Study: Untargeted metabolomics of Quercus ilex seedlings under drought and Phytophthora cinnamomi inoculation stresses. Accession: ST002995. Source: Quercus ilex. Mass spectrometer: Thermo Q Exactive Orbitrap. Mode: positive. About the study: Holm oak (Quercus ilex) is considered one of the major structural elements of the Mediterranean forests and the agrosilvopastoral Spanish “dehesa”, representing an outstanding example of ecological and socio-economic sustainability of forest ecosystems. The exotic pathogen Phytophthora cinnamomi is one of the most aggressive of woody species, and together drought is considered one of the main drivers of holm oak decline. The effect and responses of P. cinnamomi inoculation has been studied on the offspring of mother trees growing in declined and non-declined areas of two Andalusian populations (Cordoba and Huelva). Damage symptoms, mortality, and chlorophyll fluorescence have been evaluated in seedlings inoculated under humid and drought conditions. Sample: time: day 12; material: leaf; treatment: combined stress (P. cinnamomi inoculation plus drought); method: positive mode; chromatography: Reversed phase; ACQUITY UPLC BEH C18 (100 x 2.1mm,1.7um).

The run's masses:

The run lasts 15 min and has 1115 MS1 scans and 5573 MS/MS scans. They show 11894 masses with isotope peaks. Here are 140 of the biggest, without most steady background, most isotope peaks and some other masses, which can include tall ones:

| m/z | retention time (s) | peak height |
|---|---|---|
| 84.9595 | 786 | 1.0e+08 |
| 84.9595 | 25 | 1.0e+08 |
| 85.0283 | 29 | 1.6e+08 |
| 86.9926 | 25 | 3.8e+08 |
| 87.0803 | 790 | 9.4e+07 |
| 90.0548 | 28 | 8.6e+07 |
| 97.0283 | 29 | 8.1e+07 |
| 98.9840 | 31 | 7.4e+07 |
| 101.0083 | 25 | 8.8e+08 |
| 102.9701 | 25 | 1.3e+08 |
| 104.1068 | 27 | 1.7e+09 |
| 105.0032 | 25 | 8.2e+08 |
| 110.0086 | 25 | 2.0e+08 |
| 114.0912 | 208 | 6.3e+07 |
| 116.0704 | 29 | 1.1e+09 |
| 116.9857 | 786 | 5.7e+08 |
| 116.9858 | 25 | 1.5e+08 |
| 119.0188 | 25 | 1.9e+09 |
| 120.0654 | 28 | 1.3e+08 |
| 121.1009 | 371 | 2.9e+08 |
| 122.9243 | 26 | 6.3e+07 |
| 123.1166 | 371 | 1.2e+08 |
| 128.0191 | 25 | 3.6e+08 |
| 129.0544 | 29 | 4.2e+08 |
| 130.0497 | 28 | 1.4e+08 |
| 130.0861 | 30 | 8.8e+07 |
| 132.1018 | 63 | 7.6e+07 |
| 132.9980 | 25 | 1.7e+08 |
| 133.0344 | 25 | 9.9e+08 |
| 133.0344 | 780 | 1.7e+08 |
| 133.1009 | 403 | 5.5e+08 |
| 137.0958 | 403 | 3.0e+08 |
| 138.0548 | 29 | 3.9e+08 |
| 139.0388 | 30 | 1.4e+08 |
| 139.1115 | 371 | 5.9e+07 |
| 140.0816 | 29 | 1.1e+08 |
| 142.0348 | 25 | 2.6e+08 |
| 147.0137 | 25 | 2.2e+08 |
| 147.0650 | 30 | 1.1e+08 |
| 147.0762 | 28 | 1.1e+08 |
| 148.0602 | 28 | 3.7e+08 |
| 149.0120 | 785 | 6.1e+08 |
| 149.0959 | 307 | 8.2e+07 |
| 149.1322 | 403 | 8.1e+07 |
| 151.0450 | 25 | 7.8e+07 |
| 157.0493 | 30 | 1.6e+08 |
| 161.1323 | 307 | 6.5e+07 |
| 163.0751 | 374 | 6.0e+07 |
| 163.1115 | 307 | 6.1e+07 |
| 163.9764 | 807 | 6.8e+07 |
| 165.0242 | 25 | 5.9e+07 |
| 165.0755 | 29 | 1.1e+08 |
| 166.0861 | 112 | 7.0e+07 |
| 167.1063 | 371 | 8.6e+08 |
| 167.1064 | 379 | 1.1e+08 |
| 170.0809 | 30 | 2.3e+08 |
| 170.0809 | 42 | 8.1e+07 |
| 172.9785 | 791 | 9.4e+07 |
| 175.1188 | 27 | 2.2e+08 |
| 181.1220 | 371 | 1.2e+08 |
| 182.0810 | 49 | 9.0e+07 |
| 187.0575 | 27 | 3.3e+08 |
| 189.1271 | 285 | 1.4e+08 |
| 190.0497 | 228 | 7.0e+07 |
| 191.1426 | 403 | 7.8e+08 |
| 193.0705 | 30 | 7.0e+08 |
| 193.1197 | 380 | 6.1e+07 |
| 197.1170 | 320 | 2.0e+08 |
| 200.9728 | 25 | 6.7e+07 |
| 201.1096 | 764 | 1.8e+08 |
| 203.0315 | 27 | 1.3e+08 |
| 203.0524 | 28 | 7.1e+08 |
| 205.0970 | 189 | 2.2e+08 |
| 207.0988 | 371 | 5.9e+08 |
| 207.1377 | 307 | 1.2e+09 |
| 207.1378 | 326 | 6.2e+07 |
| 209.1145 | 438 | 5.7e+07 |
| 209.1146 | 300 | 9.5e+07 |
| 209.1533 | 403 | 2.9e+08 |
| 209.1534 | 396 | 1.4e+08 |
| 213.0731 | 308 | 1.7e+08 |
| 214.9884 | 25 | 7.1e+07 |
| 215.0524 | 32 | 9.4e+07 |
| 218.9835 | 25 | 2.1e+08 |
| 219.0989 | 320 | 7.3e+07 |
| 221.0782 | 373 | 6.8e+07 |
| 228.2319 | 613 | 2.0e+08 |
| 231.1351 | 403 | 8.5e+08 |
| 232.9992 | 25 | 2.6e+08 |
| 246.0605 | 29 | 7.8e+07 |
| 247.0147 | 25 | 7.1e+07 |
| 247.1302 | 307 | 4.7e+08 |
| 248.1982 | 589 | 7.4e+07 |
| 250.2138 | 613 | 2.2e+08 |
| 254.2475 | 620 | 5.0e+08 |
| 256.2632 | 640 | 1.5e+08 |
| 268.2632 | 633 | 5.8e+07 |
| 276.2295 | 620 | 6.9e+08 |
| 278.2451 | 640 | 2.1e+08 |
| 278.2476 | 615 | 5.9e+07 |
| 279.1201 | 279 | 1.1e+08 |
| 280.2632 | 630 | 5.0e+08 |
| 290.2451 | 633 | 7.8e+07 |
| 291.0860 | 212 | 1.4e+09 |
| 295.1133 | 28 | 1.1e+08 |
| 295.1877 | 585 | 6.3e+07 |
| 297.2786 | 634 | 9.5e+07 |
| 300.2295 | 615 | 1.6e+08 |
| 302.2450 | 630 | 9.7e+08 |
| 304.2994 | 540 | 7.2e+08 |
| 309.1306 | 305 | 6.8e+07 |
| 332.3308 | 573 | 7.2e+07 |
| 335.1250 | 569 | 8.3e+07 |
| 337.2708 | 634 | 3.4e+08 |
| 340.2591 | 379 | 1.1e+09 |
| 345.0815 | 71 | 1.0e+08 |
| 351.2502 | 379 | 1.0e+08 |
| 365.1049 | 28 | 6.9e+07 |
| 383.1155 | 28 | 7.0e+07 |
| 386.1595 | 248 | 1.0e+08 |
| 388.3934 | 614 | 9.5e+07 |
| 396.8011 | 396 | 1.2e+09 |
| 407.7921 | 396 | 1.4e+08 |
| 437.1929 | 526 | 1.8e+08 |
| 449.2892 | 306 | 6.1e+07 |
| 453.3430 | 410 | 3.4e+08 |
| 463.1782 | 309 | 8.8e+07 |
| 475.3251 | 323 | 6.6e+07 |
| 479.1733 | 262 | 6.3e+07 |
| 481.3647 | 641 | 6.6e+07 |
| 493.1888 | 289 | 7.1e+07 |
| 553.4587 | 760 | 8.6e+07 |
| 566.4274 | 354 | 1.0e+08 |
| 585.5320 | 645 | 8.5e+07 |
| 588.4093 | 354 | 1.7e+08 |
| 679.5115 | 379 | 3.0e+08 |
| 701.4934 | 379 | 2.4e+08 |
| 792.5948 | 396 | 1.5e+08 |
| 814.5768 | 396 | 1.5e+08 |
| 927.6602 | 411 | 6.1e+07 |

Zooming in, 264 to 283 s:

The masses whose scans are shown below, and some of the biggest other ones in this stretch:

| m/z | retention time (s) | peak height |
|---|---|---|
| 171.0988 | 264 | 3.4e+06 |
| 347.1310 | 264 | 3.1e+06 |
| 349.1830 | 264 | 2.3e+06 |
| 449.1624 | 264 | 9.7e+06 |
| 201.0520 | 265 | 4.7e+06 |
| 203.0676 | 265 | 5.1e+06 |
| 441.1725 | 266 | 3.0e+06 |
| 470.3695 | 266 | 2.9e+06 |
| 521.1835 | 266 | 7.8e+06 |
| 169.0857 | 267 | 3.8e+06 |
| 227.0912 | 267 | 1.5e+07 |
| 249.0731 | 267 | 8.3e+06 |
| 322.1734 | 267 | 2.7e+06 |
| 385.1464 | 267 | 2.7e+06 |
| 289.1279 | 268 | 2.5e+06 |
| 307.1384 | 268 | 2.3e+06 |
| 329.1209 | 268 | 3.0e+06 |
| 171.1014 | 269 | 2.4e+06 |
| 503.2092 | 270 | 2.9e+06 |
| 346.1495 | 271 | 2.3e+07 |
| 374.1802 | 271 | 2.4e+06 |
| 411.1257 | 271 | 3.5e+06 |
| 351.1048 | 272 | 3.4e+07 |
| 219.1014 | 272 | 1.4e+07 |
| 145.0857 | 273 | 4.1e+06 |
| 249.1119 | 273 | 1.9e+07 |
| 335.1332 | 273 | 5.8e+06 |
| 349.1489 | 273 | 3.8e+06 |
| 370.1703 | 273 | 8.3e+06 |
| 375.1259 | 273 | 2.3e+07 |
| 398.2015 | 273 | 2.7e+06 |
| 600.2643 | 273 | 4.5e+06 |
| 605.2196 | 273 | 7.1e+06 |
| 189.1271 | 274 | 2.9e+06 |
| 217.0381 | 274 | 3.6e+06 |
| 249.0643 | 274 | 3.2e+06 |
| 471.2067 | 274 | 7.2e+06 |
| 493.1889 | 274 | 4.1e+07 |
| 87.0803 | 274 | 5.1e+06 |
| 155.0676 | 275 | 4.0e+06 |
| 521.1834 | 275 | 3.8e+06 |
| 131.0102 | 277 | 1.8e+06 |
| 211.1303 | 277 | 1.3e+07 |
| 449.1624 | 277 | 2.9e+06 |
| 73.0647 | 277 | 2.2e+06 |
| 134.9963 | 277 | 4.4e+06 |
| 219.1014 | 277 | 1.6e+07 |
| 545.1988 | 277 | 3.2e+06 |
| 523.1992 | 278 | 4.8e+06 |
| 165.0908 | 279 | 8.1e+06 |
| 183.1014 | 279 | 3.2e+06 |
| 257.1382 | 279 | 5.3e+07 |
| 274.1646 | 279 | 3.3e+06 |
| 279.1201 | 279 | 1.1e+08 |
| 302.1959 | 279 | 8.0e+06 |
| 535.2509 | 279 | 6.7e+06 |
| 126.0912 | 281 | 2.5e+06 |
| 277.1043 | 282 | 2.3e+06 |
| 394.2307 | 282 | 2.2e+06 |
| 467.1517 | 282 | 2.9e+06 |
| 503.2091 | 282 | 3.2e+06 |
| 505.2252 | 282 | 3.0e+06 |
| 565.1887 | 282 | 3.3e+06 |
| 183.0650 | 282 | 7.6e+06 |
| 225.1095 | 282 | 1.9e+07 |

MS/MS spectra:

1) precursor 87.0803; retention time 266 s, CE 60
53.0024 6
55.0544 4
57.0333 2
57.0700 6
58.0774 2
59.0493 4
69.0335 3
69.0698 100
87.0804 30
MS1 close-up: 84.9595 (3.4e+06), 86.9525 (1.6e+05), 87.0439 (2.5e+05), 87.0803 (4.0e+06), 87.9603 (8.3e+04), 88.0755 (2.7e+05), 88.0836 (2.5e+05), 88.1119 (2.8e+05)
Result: Likely formula C5H10O ([M+H]+, ion C5H11O+). Confidence 0.99.
Chance of each structure for C5H10O [M+H]+:
  Cyclopentanol, OC1CCCC1 25%
  2-Methyltetrahydrofuran, CC1CCCO1 5%
  Isoprenol, C=C(C)CCO 4%
  Tetrahydropyran, C1CCOCC1 3%
  not listed 63%
Peaks:
  87.0804 precursor
  69.0698 C5H9+ loss of H2O
  57.0700 C4H9+ loss of CH2O

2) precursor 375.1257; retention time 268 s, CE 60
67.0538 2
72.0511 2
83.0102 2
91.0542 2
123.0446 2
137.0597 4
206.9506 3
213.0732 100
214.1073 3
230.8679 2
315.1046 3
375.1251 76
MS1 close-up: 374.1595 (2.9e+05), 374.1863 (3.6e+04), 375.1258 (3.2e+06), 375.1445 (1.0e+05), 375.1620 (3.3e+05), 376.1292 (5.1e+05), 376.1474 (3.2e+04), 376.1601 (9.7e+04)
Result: Likely formula C14H24O10 ([M+Na]+, ion C14H24NaO10+). Confidence 0.97.
Peaks:
  375.1251 precursor
  213.0732 C8H14NaO5+ loss of C6H10O5

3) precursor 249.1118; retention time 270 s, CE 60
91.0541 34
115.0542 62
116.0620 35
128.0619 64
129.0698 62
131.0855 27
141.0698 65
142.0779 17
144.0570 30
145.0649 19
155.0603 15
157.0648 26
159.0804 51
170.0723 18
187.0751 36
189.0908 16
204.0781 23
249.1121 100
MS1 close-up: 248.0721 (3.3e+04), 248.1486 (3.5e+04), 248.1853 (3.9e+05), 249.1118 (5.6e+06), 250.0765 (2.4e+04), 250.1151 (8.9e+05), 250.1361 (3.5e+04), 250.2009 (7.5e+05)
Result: Ion formula C14H17O4+; adduct and structure open. Confidence 1.00.
Peaks:
  249.1121 precursor
  204.0781 C12H12O3+•
  189.0908 C12H13O2+ loss of C2H4O2
  187.0751 C12H11O2+ loss of C2H6O2
  170.0723 C12H10O+•
  159.0804 C11H11O+ loss of C3H6O3
  157.0648 C11H9O+ loss of C3H8O3
  145.0649 C10H9O+ loss of C4H8O3
  144.0570 C10H8O+•
  142.0779 C11H10+•
  141.0698 C11H9+ loss of C3H8O4
  131.0855 C10H11+ loss of C4H6O4
  129.0698 C10H9+ loss of C4H8O4
  128.0619 C10H8+•
  116.0620 C9H8+•
  115.0542 C9H7+ loss of C5H10O4
  91.0541 C7H7+ loss of C7H10O4

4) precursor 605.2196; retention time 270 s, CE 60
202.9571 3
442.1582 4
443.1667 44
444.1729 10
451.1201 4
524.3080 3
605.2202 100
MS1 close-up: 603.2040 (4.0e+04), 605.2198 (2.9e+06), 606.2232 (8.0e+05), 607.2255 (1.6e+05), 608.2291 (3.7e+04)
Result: Likely formula C28H38O13 ([M+Na]+, ion C28H38NaO13+). Confidence 0.94.
Chance of each structure for C28H38O13 [M+Na]+:
  COc1cc(C2c3cc(OC)c(OC4OC(CO)C(O)C(O)C4O)c(OC)c3CC(CO)C2CO)cc(OC)c1O 13%
  COc1cc(C2CC(CO)C(Cc3cc(OC)c(OC4OC(CO)C(O)C(O)C4O)c(OC)c3)O2)cc(OC)c1O 3%
  not listed 84%
Peaks:
  605.2202 precursor
  451.1201 C19H24NaO11+ loss of C9H14O2
  443.1667 C22H28NaO8+ loss of C6H10O5

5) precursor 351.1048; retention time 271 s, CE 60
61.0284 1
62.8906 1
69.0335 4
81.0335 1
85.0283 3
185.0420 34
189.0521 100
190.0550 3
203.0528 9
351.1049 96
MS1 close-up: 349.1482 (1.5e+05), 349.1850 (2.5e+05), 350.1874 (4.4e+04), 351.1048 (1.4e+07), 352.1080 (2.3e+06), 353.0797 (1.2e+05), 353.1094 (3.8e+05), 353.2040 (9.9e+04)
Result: Likely formula C15H20O8 ([M+Na]+, ion C15H20NaO8+). Confidence 0.99.
Peaks:
  351.1049 precursor
  203.0528 C6H12NaO6+ loss of C9H8O2
  189.0521 C9H10NaO3+ loss of C6H10O5
  185.0420 C6H10NaO5+ loss of C9H10O3

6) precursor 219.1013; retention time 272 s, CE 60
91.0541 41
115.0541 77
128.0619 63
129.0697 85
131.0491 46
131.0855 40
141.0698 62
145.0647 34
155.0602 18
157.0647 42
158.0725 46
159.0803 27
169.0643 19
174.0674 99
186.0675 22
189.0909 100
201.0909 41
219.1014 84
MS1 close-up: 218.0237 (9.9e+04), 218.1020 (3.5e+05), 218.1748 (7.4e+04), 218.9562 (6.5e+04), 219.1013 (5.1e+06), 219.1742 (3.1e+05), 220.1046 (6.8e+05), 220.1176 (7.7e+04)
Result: Ion formula C13H15O3+; adduct and structure open. Confidence 1.00.
Peaks:
  219.1014 precursor
  201.0909 C13H13O2+ loss of H2O
  189.0909 C12H13O2+ loss of CH2O
  186.0675 C12H10O2+•
  174.0674 C11H10O2+•
  169.0643 C12H9O+
  159.0803 C11H11O+ loss of C2H4O2
  158.0725 C11H10O+•
  157.0647 C11H9O+ loss of C2H6O2
  145.0647 C10H9O+ loss of C3H6O2
  141.0698 C11H9+ loss of C2H6O3
  131.0855 C10H11+ loss of C3H4O3
  131.0491 C9H7O+ loss of C4H8O2
  129.0697 C10H9+ loss of C3H6O3
  128.0619 C10H8+•
  115.0541 C9H7+ loss of C4H8O3
  91.0541 C7H7+ loss of C6H8O3

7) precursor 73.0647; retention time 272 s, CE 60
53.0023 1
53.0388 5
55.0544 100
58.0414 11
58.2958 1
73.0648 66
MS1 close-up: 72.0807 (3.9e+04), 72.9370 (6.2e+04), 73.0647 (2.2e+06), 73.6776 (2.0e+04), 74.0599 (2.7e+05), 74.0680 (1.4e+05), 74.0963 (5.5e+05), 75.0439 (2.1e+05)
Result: Likely formula C4H8O ([M+H]+, ion C4H9O+). Confidence 0.95.
Chance of each structure for C4H8O [M+H]+:
  Butanone, CCC(C)=O 30%
  2-methylpropanal, CC(C)C=O 11%
  not listed 59%
Peaks:
  73.0648 precursor
  55.0544 C4H7+ loss of H2O

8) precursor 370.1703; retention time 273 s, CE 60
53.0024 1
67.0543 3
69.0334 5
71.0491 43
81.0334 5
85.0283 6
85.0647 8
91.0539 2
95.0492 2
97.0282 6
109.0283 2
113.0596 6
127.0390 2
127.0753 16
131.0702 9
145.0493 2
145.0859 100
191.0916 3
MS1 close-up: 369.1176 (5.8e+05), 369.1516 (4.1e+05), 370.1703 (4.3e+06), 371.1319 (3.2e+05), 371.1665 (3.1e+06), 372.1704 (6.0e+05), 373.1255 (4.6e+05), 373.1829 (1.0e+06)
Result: Elutes with scan 2, and together they fit one molecule, C14H24O10, as [M+Na]+ there and [M+NH4]+ here. So this ion is probably C14H28NO10+.
Peaks:
  145.0859 C7H13O3+
  131.0702 C6H11O3+
  127.0753 C7H11O2+
  113.0596 C6H9O2+
  97.0282 C5H5O2+
  85.0647 C5H9O+
  85.0283 C4H5O2+
  81.0334 C5H5O+
  71.0491 C4H7O+
  69.0334 C4H5O+

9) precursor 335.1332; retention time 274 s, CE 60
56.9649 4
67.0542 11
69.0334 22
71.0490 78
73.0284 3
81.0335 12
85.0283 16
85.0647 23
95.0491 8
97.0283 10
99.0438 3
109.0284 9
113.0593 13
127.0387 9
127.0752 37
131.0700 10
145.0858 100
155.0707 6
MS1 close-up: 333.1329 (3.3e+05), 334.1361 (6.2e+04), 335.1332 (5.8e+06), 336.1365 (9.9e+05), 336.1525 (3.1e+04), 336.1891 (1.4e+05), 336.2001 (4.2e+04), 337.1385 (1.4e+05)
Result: Ion formula C14H23O9+; adduct and structure open. Confidence 0.94.
Peaks:
  155.0707 C8H11O3+ loss of C6H12O6
  145.0858 C7H13O3+ loss of C7H10O6
  131.0700 C6H11O3+
  127.0752 C7H11O2+
  127.0387 C6H7O3+
  113.0593 C6H9O2+
  109.0284 C6H5O2+
  97.0283 C5H5O2+
  95.0491 C6H7O+
  85.0647 C5H9O+
  85.0283 C4H5O2+
  81.0335 C5H5O+
  71.0490 C4H7O+
  69.0334 C4H5O+
  67.0542 C5H7+

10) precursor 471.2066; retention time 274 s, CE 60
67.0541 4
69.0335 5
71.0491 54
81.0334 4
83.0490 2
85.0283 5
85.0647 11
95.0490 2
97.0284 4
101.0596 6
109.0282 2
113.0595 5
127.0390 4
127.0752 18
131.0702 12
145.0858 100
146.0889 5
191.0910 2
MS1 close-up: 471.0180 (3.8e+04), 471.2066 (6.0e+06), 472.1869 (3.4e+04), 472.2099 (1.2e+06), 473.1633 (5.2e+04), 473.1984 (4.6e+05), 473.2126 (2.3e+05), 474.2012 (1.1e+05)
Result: Ion formula C19H35O13+; adduct and structure open. Confidence 0.98.
Peaks:
  145.0858 C7H13O3+
  131.0702 C6H11O3+
  127.0752 C7H11O2+
  113.0595 C6H9O2+
  101.0596 C5H9O2+
  97.0284 C5H5O2+
  85.0647 C5H9O+
  85.0283 C4H5O2+
  81.0334 C5H5O+
  71.0491 C4H7O+
  69.0335 C4H5O+

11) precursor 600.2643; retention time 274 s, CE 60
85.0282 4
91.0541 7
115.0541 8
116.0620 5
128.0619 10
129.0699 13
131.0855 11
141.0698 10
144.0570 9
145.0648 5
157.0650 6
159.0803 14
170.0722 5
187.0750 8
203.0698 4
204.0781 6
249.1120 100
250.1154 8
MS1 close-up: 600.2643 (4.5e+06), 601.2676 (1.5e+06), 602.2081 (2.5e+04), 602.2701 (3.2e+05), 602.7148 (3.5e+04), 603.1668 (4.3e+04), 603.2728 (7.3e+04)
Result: Appears at about the same time as scan 4, and the two masses fit one molecule, C28H38O13, as [M+Na]+ there and [M+NH4]+ here. That would make the ion C28H42NO13+.
Chance of each structure for C28H38O13 [M+NH4]+:
  Lyoniresinol 9'-glucoside, COc1cc(C2c3c(cc(OC)c(O)c3OC)CC(CO)C2COC2OC(CO)C(O)C(O)C2O)cc(OC)c1O 26%
  Lyoniresinol 9-glucoside, COc1cc(C2c3c(cc(OC)c(O)c3OC)CC(COC3OC(CO)C(O)C(O)C3O)C2CO)cc(OC)c1O 7%
  not listed 67%
Peaks:
  249.1120 C14H17O4+
  187.0750 C12H11O2+
  159.0803 C11H11O+
  157.0650 C11H9O+
  145.0648 C10H9O+
  141.0698 C11H9+
  131.0855 C10H11+
  129.0699 C10H9+
  115.0541 C9H7+
  91.0541 C7H7+

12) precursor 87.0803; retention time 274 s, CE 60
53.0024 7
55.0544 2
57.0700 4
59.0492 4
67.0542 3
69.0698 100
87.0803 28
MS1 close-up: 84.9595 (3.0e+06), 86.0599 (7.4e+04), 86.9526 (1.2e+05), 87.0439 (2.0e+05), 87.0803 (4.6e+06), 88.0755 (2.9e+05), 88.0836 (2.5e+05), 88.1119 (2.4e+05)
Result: Likely formula C5H10O ([M+H]+, ion C5H11O+). Confidence 0.99.
Chance of each structure for C5H10O [M+H]+:
  Cyclopentanol, OC1CCCC1 25%
  2-Methyltetrahydrofuran, CC1CCCO1 5%
  Isoprenol, C=C(C)CCO 4%
  Tetrahydropyran, C1CCOCC1 3%
  not listed 63%
Peaks:
  87.0803 precursor
  69.0698 C5H9+ loss of H2O
  59.0492 C3H7O+ loss of C2H4
  57.0700 C4H9+ loss of CH2O

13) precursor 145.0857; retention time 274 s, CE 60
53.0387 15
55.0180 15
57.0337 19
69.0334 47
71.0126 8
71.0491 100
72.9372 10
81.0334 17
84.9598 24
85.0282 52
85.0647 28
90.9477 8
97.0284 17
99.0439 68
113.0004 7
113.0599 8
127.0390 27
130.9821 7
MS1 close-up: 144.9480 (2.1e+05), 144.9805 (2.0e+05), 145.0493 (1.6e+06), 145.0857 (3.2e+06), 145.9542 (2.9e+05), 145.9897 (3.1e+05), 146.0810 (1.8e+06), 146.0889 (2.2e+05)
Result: Ion formula C7H13O3+; adduct and structure open. Confidence 1.00.
Peaks:
  113.0599 C6H9O2+ loss of CH4O
  99.0439 C5H7O2+ loss of C2H6O
  97.0284 C5H5O2+
  85.0647 C5H9O+ loss of C2H4O2
  85.0282 C4H5O2+ loss of C3H8O
  81.0334 C5H5O+
  71.0491 C4H7O+ loss of C3H6O2
  71.0126 C3H3O2+ loss of C4H10O
  69.0334 C4H5O+ loss of C3H8O2
  57.0337 C3H5O+ loss of C4H8O2
  55.0180 C3H3O+ loss of C4H10O2
  53.0387 C4H5+ loss of C3H8O3

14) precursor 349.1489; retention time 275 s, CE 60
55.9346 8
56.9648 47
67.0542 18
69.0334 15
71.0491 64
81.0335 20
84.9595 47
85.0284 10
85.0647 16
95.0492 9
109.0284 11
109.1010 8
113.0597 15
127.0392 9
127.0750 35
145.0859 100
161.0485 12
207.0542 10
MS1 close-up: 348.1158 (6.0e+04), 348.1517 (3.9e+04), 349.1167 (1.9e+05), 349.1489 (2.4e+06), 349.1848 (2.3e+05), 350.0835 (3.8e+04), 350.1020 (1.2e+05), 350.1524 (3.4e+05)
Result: Ion formula C15H25O9+; adduct and structure open. Confidence 0.93.
Peaks:
  145.0859 C7H13O3+
  127.0750 C7H11O2+
  127.0392 C6H7O3+
  113.0597 C6H9O2+
  109.1010 C8H13+
  109.0284 C6H5O2+
  95.0492 C6H7O+
  85.0647 C5H9O+
  85.0284 C4H5O2+
  81.0335 C5H5O+
  71.0491 C4H7O+
  69.0334 C4H5O+
  67.0542 C5H7+

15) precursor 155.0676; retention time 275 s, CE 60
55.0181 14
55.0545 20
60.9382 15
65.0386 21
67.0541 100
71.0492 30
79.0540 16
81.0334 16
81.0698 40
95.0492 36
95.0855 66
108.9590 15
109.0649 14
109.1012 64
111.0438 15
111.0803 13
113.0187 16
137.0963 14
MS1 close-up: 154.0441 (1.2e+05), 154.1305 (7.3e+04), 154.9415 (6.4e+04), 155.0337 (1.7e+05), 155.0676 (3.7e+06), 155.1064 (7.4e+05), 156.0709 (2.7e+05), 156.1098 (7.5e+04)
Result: Ion formula C6H12NaO3+; adduct and structure open. This ion alone may not settle the call. Confidence 0.96.
Peaks:
  95.0492 C6H7O+
  81.0698 C6H9+
  81.0334 C5H5O+
  79.0540 C6H7+
  71.0492 C4H7O+ loss of C2H5NaO2
  67.0541 C5H7+
  65.0386 C5H5+
  55.0545 C4H7+ loss of C2H5NaO3
  55.0181 C3H3O+

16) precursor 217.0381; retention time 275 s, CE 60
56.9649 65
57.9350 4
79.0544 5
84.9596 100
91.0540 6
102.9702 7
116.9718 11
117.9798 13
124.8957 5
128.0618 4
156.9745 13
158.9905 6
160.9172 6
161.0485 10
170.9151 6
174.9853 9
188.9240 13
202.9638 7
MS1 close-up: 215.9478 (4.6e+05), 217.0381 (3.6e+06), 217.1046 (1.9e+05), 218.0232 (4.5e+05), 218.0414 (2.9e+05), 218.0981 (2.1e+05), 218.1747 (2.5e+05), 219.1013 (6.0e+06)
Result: Likely inorganic or metal-containing ion. Confidence 0.65.

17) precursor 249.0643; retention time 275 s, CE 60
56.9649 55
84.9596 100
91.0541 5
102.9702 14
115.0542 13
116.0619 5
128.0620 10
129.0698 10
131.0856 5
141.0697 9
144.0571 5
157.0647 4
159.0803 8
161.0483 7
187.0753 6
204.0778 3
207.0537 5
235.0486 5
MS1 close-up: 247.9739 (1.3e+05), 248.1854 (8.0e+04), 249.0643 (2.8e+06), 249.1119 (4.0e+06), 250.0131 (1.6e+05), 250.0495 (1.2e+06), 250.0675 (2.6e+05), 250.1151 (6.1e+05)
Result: Fragments with one fitting formula: 141.0697 C11H9+, 129.0698 C10H9+, 115.0542 C9H7+, 91.0541 C7H7+. The spectrum may be mixed.

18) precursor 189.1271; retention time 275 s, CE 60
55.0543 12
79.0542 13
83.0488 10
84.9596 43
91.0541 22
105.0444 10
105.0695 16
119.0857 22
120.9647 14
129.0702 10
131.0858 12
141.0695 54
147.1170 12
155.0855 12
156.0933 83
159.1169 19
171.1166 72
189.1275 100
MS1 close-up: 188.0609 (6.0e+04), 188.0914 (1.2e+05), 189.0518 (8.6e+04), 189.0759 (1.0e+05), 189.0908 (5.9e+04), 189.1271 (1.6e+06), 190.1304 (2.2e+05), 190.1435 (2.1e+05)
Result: Ion formula C13H17O+; adduct and structure open. Confidence 0.98.
Peaks:
  189.1275 precursor
  171.1166 C13H15+ loss of H2O
  159.1169 C12H15+ loss of CH2O
  156.0933 C12H12+•
  155.0855 C12H11+
  147.1170 C11H15+ loss of C2H2O
  141.0695 C11H9+
  131.0858 C10H11+ loss of C3H6O
  129.0702 C10H9+ loss of C3H8O
  119.0857 C9H11+ loss of C4H6O
  105.0695 C8H9+ loss of C5H8O
  91.0541 C7H7+ loss of C6H10O
  83.0488 C5H7O+ loss of C8H10
  79.0542 C6H7+ loss of C7H10O
  55.0543 C4H7+ loss of C9H10O

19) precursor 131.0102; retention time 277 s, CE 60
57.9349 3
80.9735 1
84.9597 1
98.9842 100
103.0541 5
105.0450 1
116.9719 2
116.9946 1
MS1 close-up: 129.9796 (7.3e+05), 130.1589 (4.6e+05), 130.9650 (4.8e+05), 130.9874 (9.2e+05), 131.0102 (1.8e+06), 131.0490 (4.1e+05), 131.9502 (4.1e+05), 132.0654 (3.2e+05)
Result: Likely inorganic or metal-containing ion. Confidence 0.80. The spectrum may be mixed.

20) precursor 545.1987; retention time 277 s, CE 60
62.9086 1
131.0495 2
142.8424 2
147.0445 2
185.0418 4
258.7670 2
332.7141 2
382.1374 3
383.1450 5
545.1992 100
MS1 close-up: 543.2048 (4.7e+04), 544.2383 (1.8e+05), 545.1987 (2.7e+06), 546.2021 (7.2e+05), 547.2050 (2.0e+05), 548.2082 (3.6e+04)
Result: Best ion formula, uncertain: C26H34NaO11+.

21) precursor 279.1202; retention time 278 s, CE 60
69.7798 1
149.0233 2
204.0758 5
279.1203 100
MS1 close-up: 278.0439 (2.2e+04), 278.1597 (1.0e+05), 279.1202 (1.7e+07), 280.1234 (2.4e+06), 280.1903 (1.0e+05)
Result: Likely formula C13H20O5 ([M+Na]+, ion C13H20NaO5+). This ion alone may not settle the call. Confidence 0.93.
Peaks:
  279.1203 precursor
  204.0758 C10H13NaO3+•
  149.0233 C8H5O3+

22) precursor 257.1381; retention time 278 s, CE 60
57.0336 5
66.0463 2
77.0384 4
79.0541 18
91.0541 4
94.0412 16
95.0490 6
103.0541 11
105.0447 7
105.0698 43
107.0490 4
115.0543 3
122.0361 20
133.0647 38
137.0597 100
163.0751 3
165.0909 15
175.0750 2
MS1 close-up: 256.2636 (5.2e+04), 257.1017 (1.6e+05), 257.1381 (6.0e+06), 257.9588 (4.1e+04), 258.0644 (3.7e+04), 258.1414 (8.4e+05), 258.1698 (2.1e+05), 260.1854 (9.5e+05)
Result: Elutes with scan 21, and together they fit one molecule, C13H20O5, as [M+Na]+ there and [M+H]+ here. The ion is then C13H21O5+.
Chance of each structure for C13H20O5 [M+H]+:
  2-[4-(3-Hydroxypropyl)-2-methoxyphenoxy]-1,3-propanediol, COc1cc(CCCO)ccc1OC(CO)CO 50%
  not listed 50%
Peaks:
  165.0909 C10H13O2+ loss of C3H8O3
  137.0597 C8H9O2+ loss of C5H12O3
  133.0647 C9H9O+
  122.0361 C7H6O2+•
  107.0490 C7H7O+ loss of C6H14O4
  105.0698 C8H9+ loss of C5H12O5
  103.0541 C8H7+
  95.0490 C6H7O+ loss of C7H14O4
  94.0412 C6H6O+•
  91.0541 C7H7+ loss of C6H14O5
  79.0541 C6H7+ loss of C7H14O5
  57.0336 C3H5O+

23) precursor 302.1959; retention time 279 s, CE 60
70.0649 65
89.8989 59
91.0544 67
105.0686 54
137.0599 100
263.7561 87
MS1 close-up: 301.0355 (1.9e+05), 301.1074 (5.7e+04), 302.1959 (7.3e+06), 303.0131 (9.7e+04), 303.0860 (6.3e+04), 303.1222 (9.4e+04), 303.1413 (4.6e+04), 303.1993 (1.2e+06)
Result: Best ion formula, uncertain: C15H28NO5+. Confidence 0.66.
Peaks:
  137.0599 C8H9O2+
  91.0544 C7H7+
  70.0649 C4H8N+

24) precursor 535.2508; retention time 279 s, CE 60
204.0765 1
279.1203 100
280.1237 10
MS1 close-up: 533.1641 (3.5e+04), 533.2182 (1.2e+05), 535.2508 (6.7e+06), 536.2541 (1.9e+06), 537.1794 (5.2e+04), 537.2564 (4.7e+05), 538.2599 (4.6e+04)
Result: Elutes with scan 21, and the two masses fit one molecule, C13H20O5, as [M+Na]+ there and [2M+Na]+ here. So this ion is probably C26H40NaO10+.
Peaks:
  279.1203 C13H20NaO5+

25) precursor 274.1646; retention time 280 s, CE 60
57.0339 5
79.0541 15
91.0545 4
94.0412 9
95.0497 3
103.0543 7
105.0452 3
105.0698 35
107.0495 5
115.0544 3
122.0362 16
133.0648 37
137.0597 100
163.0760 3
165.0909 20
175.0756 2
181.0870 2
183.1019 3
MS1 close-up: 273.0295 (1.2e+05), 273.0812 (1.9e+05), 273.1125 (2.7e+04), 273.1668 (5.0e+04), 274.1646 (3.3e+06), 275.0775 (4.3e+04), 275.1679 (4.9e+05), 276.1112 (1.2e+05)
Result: Comes out with scan 21, and the two masses fit one molecule, C13H20O5, as [M+Na]+ there and [M+NH4]+ here. That would make the ion C13H24NO5+.
Chance of each structure for C13H20O5 [M+NH4]+:
  2-[4-(3-Hydroxypropyl)-2-methoxyphenoxy]-1,3-propanediol, COc1cc(CCCO)ccc1OC(CO)CO 34%
  not listed 66%
Peaks:
  165.0909 C10H13O2+
  137.0597 C8H9O2+
  133.0648 C9H9O+
  122.0362 C7H6O2+•
  107.0495 C7H7O+
  105.0698 C8H9+
  103.0543 C8H7+
  91.0545 C7H7+
  79.0541 C6H7+ loss of C7H17NO5
  57.0339 C3H5O+

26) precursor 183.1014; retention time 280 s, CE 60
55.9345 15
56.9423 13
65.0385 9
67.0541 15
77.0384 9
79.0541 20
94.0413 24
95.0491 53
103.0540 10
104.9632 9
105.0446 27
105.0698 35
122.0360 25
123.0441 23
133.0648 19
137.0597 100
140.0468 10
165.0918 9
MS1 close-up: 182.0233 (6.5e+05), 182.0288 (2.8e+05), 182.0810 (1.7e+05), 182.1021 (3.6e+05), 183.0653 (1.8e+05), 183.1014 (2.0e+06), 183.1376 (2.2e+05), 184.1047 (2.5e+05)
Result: Likely formula C10H14O3 ([M+H]+, ion C10H15O3+). Confidence 0.97.
Chance of each structure for C10H14O3 [M+H]+:
  Dihydroconiferyl alcohol, COc1cc(CCCO)ccc1O 27%
  not listed 73%
Peaks:
  165.0918 C10H13O2+ loss of H2O
  140.0468 C7H8O3+•
  137.0597 C8H9O2+ loss of C2H6O
  133.0648 C9H9O+
  123.0441 C7H7O2+ loss of C3H8O
  122.0360 C7H6O2+•
  105.0698 C8H9+ loss of C2H6O3
  103.0540 C8H7+
  95.0491 C6H7O+ loss of C4H8O2
  94.0413 C6H6O+•
  79.0541 C6H7+ loss of C4H8O3
  77.0384 C6H5+ loss of C4H10O3
  67.0541 C5H7+ loss of C5H8O3
  65.0385 C5H5+ loss of C5H10O3

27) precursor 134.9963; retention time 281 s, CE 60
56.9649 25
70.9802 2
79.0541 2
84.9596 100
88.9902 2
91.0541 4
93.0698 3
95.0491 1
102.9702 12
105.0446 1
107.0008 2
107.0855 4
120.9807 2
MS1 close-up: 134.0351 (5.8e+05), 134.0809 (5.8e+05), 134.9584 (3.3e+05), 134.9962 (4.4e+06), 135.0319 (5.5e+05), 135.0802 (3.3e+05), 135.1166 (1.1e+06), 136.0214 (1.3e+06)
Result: Likely calcium adduct ion: CaC2H7O4+. Confidence 0.78.

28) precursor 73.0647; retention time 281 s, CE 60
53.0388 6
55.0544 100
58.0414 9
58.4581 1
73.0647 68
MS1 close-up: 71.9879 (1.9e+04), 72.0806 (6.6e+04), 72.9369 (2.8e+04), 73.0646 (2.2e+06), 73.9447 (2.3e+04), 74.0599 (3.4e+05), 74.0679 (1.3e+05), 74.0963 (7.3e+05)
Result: Likely formula C4H8O ([M+H]+, ion C4H9O+). Confidence 0.95.
Chance of each structure for C4H8O [M+H]+:
  Butanone, CCC(C)=O 30%
  2-methylpropanal, CC(C)C=O 11%
  not listed 59%
Peaks:
  73.0647 precursor
  55.0544 C4H7+ loss of H2O

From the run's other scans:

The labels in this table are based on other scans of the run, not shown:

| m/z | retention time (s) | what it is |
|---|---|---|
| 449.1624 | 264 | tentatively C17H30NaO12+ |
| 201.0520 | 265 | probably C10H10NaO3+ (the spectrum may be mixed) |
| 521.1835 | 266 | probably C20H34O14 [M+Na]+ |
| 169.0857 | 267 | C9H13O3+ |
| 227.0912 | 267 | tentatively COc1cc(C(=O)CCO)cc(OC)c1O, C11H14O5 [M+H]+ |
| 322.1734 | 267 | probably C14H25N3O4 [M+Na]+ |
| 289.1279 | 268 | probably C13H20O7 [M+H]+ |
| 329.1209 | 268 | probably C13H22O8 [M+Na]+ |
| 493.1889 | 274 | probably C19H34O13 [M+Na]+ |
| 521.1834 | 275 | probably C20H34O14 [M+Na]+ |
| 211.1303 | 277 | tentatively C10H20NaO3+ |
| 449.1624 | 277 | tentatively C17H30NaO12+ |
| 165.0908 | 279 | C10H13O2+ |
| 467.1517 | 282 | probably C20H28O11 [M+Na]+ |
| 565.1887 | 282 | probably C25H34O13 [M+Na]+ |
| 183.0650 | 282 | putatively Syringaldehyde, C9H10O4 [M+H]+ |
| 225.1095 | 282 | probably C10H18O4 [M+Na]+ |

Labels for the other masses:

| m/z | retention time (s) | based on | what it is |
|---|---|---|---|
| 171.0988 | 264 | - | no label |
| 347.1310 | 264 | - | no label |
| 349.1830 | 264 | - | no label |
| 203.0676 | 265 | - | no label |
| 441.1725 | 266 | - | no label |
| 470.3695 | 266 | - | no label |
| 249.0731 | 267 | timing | probably [M+Na]+ of the molecule that gives 227.0912 (tentatively COc1cc(C(=O)CCO)cc(OC)c1O) |
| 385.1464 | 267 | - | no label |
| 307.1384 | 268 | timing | probably [M+H]+ of the molecule that gives 329.1209 (C13H22O8) |
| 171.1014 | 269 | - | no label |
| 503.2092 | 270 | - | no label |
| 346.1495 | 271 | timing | probably [M+NH4]+ of the molecule that gives 351.1048 (C15H20O8) |
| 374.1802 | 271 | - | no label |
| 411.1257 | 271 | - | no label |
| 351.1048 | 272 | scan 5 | probably C15H20O8 [M+Na]+ |
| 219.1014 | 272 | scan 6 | C13H15O3+ |
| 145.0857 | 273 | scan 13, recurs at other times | C7H13O3+ (perhaps background, or a peak's tail) |
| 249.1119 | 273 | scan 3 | C14H17O4+ |
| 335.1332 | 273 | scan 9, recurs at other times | C14H23O9+ (perhaps background, or a peak's tail) |
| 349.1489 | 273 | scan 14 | C15H25O9+ |
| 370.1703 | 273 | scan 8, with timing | probably [M+NH4]+ of the molecule that gives 375.1259 (C14H24O10) |
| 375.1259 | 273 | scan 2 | probably C14H24O10 [M+Na]+ |
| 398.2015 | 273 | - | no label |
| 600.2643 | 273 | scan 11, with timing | probably [M+NH4]+ of the molecule that gives 605.2196 (C28H38O13) |
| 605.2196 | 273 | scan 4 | probably C28H38O13 [M+Na]+ |
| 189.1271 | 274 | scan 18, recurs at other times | C13H17O+ (perhaps background, or a peak's tail) |
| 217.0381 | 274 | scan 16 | probably an inorganic or metal-containing ion |
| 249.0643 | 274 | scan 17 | no label |
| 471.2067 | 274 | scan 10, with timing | probably [M+H]+ of the molecule that gives 493.1889 (C19H34O13) |
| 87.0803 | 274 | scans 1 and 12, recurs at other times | probably C5H10O [M+H]+ (perhaps background, or a peak's tail) |
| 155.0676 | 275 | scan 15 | probably C6H12NaO3+ |
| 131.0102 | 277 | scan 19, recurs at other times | probably an inorganic or metal-containing ion (perhaps background, or a peak's tail) |
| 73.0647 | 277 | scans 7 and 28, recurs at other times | probably C4H8O [M+H]+ (perhaps background, or a peak's tail) |
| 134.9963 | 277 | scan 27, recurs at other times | probably a calcium adduct ion (perhaps background, or a peak's tail) |
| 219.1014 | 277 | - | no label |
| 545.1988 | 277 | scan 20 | tentatively C26H34NaO11+ |
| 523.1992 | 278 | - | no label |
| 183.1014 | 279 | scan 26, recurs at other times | probably C10H14O3 [M+H]+ (perhaps background, or a peak's tail) |
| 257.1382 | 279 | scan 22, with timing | probably [M+H]+ of the molecule that gives 279.1201 (C13H20O5) |
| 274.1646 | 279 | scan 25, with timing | probably [M+NH4]+ of the molecule that gives 279.1201 (C13H20O5) |
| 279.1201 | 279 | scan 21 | probably C13H20O5 [M+Na]+ |
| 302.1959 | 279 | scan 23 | tentatively C15H28NO5+ |
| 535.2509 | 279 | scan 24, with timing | probably [2M+Na]+ of the molecule that gives 279.1201 (C13H20O5) |
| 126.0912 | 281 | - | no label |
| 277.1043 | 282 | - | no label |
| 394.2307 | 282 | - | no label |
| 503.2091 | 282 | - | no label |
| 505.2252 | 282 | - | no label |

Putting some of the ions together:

- At 267 s, 2 masses probably come from one molecule, tentatively COc1cc(C(=O)CCO)cc(OC)c1O (C11H14O5): 227.0912 [M+H]+ and 249.0731 [M+Na]+.
- At 268 s, 2 masses probably come from one molecule, C13H22O8: 329.1209 [M+Na]+ and 307.1384 [M+H]+.
- At 272 s, 2 masses probably come from one molecule, C15H20O8: 351.1048 [M+Na]+ and 346.1495 [M+NH4]+.
- At 273 s, 2 masses probably come from one molecule, C14H24O10: 375.1259 [M+Na]+ and 370.1703 [M+NH4]+.
- At 273 s, 2 masses probably come from one molecule, C28H38O13: 605.2196 [M+Na]+ and 600.2643 [M+NH4]+.
- At 274 s, 2 masses probably come from one molecule, C19H34O13: 493.1889 [M+Na]+ and 471.2067 [M+H]+.
- At 279 s, 4 masses probably come from one molecule, C13H20O5: 279.1201 [M+Na]+, 257.1382 [M+H]+, 274.1646 [M+NH4]+ and 535.2509 [2M+Na]+.